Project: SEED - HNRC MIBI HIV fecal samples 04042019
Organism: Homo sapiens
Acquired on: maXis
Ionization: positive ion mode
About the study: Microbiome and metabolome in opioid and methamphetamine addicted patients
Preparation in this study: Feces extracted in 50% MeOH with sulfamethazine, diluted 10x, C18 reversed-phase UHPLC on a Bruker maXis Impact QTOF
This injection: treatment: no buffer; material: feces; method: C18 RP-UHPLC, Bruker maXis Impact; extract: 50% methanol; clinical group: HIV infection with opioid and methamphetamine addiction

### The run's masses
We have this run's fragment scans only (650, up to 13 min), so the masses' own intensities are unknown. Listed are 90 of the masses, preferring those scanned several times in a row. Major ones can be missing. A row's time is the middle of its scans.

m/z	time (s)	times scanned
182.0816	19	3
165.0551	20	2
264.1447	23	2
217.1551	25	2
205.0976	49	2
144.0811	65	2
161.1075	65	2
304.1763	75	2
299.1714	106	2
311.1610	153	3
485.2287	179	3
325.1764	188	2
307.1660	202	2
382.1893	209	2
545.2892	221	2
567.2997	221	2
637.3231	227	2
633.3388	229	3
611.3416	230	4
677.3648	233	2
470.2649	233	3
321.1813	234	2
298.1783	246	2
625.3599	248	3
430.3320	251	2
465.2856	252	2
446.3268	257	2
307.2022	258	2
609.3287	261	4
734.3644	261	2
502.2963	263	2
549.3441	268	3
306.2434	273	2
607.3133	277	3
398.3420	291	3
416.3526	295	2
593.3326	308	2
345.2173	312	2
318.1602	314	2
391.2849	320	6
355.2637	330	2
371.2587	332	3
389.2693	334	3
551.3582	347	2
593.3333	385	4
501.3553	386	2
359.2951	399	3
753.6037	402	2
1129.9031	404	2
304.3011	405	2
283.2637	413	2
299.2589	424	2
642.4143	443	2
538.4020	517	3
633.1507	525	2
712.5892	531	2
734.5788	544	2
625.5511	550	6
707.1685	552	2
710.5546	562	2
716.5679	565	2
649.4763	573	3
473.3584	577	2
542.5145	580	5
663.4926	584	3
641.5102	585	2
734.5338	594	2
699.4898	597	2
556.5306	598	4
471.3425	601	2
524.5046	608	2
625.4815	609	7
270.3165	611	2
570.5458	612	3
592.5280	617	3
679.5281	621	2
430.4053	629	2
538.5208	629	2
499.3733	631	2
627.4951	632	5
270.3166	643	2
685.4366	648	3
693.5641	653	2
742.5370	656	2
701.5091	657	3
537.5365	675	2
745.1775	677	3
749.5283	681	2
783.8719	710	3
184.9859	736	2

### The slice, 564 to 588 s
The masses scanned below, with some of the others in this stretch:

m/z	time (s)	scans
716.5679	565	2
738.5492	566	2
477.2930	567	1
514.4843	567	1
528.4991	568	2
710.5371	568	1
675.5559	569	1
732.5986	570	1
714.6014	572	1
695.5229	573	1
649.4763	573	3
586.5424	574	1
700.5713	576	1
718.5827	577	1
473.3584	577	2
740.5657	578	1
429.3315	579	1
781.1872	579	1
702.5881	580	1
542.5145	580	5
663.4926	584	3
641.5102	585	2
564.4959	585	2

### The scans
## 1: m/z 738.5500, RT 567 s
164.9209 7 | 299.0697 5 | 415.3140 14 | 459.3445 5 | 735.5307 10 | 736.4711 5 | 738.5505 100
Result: Composition C40H77NNaO9+; not identified further. Another ion of the same compound would help confirm this.

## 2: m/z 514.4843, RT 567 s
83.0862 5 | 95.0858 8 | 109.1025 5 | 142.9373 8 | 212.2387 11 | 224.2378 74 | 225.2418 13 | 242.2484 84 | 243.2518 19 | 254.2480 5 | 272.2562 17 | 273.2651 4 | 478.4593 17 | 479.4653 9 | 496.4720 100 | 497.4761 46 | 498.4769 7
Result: Candidate ion formulas, none certain: C31H64NO4+, score 0.92. Top candidate: [M+H]+ of C31H63NO4. Under C31H64NO4+: fragment formulas: 496.4720 C31H62NO3+, 254.2480 C16H32NO+, 242.2484 C15H32NO+, 224.2378 C15H30N+, 95.0858 C7H11+, 83.0862 C6H11+.

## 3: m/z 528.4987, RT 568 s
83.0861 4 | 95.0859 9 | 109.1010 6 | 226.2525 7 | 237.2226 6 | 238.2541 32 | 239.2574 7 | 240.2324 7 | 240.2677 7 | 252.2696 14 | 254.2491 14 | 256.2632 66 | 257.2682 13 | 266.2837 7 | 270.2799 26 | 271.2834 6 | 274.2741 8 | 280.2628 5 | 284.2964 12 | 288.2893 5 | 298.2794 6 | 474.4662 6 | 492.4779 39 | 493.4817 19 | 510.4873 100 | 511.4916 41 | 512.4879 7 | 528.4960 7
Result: Ion C32H66NO4+, likely [M+H]+ of C32H65NO4; structure open. Class: Sphingolipids.
Peak assignments: 528.4960 = precursor; 510.4873 = C32H64NO3+; 492.4779 = C32H62NO2+; 474.4662 = C32H60NO+; 288.2893 = C17H38NO2+; 284.2964 = C18H38NO+; 274.2741 = C16H36NO2+; 270.2799 = C17H36NO+; 256.2632 = C16H34NO+; 254.2491 = C16H32NO+; 252.2696 = C17H34N+; 240.2324 = C15H30NO+; 238.2541 = C16H32N+; 237.2226 = C16H29O+; 226.2525 = C15H32N+; 109.1010 = C8H13+; 95.0859 = C7H11+; 83.0861 = C6H11+

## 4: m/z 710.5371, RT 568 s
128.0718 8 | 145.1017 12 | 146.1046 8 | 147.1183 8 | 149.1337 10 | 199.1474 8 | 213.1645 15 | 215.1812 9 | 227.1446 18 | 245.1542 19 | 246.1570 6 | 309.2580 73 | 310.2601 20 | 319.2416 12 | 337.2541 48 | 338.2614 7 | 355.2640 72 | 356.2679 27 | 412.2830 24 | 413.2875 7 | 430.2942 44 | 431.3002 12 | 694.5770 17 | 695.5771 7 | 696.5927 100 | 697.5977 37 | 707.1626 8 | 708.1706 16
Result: Composition C44H72NO6+; not identified further. A better scan would help confirm this.

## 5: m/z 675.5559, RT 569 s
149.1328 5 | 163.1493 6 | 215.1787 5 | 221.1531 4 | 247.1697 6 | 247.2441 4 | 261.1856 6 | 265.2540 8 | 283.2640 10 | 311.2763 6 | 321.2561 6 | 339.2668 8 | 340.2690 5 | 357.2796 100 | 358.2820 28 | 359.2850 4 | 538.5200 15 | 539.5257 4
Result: Ion C42H75O6+, likely [M+H]+ of C42H74O6; structure open. A better scan would help confirm this.
Ranked candidates for C42H74O6 [M+H]+: CCCCCCC(O)CCCCCCCCCCC(=O)OC1CCC2(C)C(C1)CC(O)C1C2CCC2(C)C(C(C)CCC(=O)O)CCC12 (in silico) 0.11; CCCCCCCCCCCCCCCCCC(=O)OC1CCC2(C)C(C1)CC(O)C1C2CC(O)C2(C)C(C(C)CCC(=O)O)CCC12 0.04; none of these 0.85
Peak assignments: 357.2796 = C24H37O2+; 283.2640 = C18H35O2+; 265.2540 = C18H33O+; 261.1856 = C17H25O2+; 247.1697 = C16H23O2+; 221.1531 = C14H21O2+; 163.1493 = C12H19+; 149.1328 = C11H17+

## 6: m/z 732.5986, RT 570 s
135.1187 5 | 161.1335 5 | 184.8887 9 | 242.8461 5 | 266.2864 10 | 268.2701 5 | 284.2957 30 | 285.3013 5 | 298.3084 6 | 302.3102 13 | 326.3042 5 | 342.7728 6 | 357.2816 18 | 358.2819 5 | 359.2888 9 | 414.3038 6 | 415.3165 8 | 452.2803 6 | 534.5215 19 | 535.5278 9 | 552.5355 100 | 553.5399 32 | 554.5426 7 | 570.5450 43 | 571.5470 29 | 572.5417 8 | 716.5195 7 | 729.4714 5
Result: Precursor loses C6H10O5 to 570.5450, C6H12O6 to 552.5355.

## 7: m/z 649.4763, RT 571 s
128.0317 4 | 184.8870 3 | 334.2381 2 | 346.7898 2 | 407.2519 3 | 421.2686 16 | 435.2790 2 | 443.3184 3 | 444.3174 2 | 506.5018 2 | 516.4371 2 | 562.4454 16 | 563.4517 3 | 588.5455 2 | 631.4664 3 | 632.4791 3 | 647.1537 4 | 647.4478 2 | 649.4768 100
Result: Ion C35H66N2NaO7+, likely [M+Na]+ of C35H66N2O7; structure open.
Ranked candidates for C35H66N2O7 [M+Na]+: NAGlySer 14:0/16:0, CCCCCCCCCCCCCC(=O)OC(CCCCCCCC)CCCCCCC(=O)NCC(=O)NC(CO)C(=O)O 0.15; CC(C)CCCCCCCCCCC(=O)OC(CCCCCCCCCCC(C)C)CC(=O)NCC(=O)NC(CO)C(=O)O (in silico) 0.07; CCCCCCCCCCCCCC(=O)OC(CCCCCCCCCCCCC)CC(=O)NCC(=O)NC(CO)C(=O)O (in silico) 0.05; none of these 0.73
Peak assignments: 649.4768 = precursor; 631.4664 = C35H64N2NaO6+; 562.4454 = C32H61NNaO5+; 421.2686 = C21H38N2NaO5+; 407.2519 = C20H36N2NaO5+; 334.2381 = C20H32NO3+; 128.0317 = C3H7NNaO3+

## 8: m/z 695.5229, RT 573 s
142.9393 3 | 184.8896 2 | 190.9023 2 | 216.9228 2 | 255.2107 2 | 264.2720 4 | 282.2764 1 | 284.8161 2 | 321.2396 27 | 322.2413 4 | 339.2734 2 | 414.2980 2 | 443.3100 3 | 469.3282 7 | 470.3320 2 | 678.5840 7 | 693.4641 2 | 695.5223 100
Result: Tentative composition C42H72NaO6+. A better scan would help confirm this.
Peak assignments: 695.5223 = precursor; 469.3282 = C28H46NaO4+; 321.2396 = C18H34NaO3+; 255.2107 = C19H27+

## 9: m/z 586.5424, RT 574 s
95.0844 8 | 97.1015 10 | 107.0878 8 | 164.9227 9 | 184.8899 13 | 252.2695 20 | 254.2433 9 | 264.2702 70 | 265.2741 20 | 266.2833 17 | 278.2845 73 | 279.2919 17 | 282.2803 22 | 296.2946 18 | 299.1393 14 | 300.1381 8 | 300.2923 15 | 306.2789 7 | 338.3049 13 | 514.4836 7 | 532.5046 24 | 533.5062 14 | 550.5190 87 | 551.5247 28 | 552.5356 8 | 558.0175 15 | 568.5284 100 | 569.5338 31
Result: Composition C35H72NO5+; not identified further.

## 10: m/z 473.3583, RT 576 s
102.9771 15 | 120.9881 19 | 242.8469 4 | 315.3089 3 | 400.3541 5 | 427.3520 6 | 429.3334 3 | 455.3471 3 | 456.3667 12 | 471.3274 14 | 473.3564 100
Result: Precursor loses H2O to 455.3471, CH2O2 to 427.3520.

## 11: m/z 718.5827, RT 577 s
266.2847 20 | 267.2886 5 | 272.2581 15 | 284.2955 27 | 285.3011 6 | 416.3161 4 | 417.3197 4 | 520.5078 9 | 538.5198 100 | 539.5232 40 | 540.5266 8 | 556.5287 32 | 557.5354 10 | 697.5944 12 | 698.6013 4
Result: Probably HexCer 34:0;O3, C40H79NO9, as [M+H]+.
Peak assignments: 538.5198 = C34H68NO3+; 284.2955 = C18H38NO+; 272.2581 = C16H34NO2+; 266.2847 = C18H36N+

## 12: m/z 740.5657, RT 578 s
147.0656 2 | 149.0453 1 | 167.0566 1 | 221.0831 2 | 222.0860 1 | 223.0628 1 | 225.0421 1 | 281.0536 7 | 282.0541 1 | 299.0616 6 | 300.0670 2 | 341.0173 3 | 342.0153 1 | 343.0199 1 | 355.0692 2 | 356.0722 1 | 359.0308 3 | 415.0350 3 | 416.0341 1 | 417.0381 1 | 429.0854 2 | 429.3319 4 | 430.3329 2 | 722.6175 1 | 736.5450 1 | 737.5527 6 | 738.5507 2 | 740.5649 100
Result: Comes out with scan 11, and together they fit one molecule, C40H79NO9, as [M+H]+ there and [M+Na]+ here. From this scan alone: Low-mass fragments fit 167.0566 C6H7N4O2+, 147.0656 C6H11O4+.

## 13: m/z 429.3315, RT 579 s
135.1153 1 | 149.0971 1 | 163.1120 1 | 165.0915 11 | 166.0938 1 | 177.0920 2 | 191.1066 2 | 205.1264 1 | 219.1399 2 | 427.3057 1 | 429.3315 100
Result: Low-mass fragments fit 165.0915 C10H13O2+, 163.1120 C11H15O+.

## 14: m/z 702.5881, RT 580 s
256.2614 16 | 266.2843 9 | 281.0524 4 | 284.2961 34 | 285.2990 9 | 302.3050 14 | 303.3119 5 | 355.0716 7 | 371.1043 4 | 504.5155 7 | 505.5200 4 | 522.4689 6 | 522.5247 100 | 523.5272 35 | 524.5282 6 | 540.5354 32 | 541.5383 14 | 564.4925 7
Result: Tentatively the lipid HexCer 34:0;O2 (C40H79NO8, [M+H]+).
Peak assignments: 540.5354 = C34H70NO3+; 522.5247 = C34H68NO2+; 504.5155 = C34H66NO+; 302.3050 = C18H40NO2+; 284.2961 = C18H38NO+; 266.2843 = C18H36N+

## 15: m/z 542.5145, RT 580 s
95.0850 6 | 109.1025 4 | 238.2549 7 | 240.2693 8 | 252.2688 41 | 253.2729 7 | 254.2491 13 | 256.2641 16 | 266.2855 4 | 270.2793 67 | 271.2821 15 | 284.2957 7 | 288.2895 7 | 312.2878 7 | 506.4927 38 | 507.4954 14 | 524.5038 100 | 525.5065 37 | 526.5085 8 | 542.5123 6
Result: Ion C33H68NO4+, likely [M+H]+ of C33H67NO4; structure open.
Peak assignments: 542.5123 = precursor; 524.5038 = C33H66NO3+; 506.4927 = C33H64NO2+; 288.2895 = C17H38NO2+; 284.2957 = C18H38NO+; 270.2793 = C17H36NO+; 266.2855 = C18H36N+; 256.2641 = C16H34NO+; 254.2491 = C16H32NO+; 252.2688 = C17H34N+; 240.2693 = C16H34N+; 95.0850 = C7H11+

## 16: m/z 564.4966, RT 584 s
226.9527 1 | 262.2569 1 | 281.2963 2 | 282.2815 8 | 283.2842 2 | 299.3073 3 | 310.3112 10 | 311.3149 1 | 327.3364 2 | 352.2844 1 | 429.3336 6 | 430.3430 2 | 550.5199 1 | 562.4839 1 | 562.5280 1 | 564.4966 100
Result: Comes out with scan 15, and the two masses fit one molecule, C33H67NO4, as [M+H]+ there and [M+Na]+ here. That would make the ion C33H67NNaO4+.

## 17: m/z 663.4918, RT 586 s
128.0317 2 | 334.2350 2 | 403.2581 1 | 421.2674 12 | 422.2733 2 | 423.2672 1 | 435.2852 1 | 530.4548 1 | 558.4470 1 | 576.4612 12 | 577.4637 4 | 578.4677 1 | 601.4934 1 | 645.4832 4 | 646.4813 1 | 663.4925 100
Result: [M+Na]+ of C36H68N2O7; a weak lead is Topostin D (D640), CCCCCCCCCCCCCC(CC(=O)NCC(=O)NC(CO)C(=O)O)OC(=O)CCCCCCCCCCCC(C)C or something close to it.
Peak assignments: 663.4925 = precursor; 645.4832 = C36H66N2NaO6+; 601.4934 = C35H66N2NaO4+; 530.4548 = C32H61NNaO3+; 435.2852 = C22H40N2NaO5+; 421.2674 = C21H38N2NaO5+; 403.2581 = C21H36N2NaO4+; 334.2350 = C18H33NNaO3+; 128.0317 = C3H7NNaO3+

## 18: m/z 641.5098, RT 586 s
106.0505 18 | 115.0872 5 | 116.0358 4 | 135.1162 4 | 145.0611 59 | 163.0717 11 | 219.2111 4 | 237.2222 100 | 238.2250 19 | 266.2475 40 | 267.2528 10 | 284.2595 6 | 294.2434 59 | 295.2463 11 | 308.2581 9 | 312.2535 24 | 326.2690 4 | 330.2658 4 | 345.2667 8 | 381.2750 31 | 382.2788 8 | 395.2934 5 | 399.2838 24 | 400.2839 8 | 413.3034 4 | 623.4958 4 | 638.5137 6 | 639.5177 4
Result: Comes out with scan 17, and the two masses fit one molecule, C36H68N2O7, as [M+Na]+ there and [M+H]+ here. The ion is then C36H69N2O7+.
Ranked candidates for C36H68N2O7 [M+H]+: Topostin D (D640), CCCCCCCCCCCCCC(CC(=O)NCC(=O)NC(CO)C(=O)O)OC(=O)CCCCCCCCCCCC(C)C 0.21; CC(C)CCCCCCCCCCCC(=O)OC(CCCCCCCCCCC(C)C)CC(=O)NCC(=O)NC(CO)C(=O)O 0.20; NAGlySer 15:0/16:0, CCCCCCCCCCCCCCC(=O)OC(CCCCCCCC)CCCCCCC(=O)NCC(=O)NC(CO)C(=O)O 0.13; none of these 0.46
Peak assignments: 381.2750 = C21H37N2O4+; 330.2658 = C18H36NO4+; 326.2690 = C19H36NO3+; 312.2535 = C18H34NO3+; 308.2581 = C19H34NO2+; 294.2434 = C18H32NO2+; 284.2595 = C17H34NO2+; 266.2475 = C17H32NO+; 237.2222 = C16H29O+; 219.2111 = C16H27+; 163.0717 = C5H11N2O4+; 145.0611 = C5H9N2O3+; 135.1162 = C10H15+; 115.0872 = C5H11N2O+; 106.0505 = C3H8NO3+

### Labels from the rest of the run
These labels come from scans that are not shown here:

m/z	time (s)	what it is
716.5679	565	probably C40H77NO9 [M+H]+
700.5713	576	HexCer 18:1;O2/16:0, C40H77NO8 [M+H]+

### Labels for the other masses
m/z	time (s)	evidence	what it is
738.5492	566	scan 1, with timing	probably [M+Na]+ of the molecule that gives 716.5679 (C40H77NO9)
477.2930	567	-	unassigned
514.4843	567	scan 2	unassigned
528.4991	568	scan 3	probably C32H65NO4 [M+H]+
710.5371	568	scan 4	probably C44H72NO6+
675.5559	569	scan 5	probably C42H74O6 [M+H]+
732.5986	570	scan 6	unassigned
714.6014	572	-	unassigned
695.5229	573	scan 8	tentatively C42H72NaO6+
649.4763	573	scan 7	probably C35H66N2O7 [M+Na]+
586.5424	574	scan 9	probably C35H72NO5+
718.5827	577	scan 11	likely HexCer 34:0;O3, C40H79NO9 [M+H]+
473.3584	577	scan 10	unassigned
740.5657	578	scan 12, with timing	probably [M+Na]+ of the molecule that gives 718.5827 (likely HexCer 34:0;O3)
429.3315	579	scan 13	unassigned
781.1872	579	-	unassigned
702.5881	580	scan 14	tentatively HexCer 34:0;O2, C40H79NO8 [M+H]+
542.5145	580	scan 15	probably C33H67NO4 [M+H]+
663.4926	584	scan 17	tentatively Topostin D (D640) or an isomer, C36H68N2O7 [M+Na]+
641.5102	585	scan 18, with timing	probably [M+H]+ of the molecule that gives 663.4926 (tentatively Topostin D (D640) or an isomer)
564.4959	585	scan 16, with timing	probably [M+Na]+ of the molecule that gives 542.5145 (C33H67NO4)

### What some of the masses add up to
- At 565 s, 2 masses probably come from one molecule, C40H77NO9: 716.5679 [M+H]+ and 738.5492 [M+Na]+.
- At 577 s, 2 masses probably come from one molecule, likely HexCer 34:0;O3 (C40H79NO9): 718.5827 [M+H]+ and 740.5657 [M+Na]+.
- At 580 s, 2 masses probably come from one molecule, C33H67NO4: 542.5145 [M+H]+ and 564.4959 [M+Na]+.
- At 584 s, 2 masses probably come from one molecule, tentatively Topostin D (D640) or an isomer (C36H68N2O7): 663.4926 [M+Na]+ and 641.5102 [M+H]+.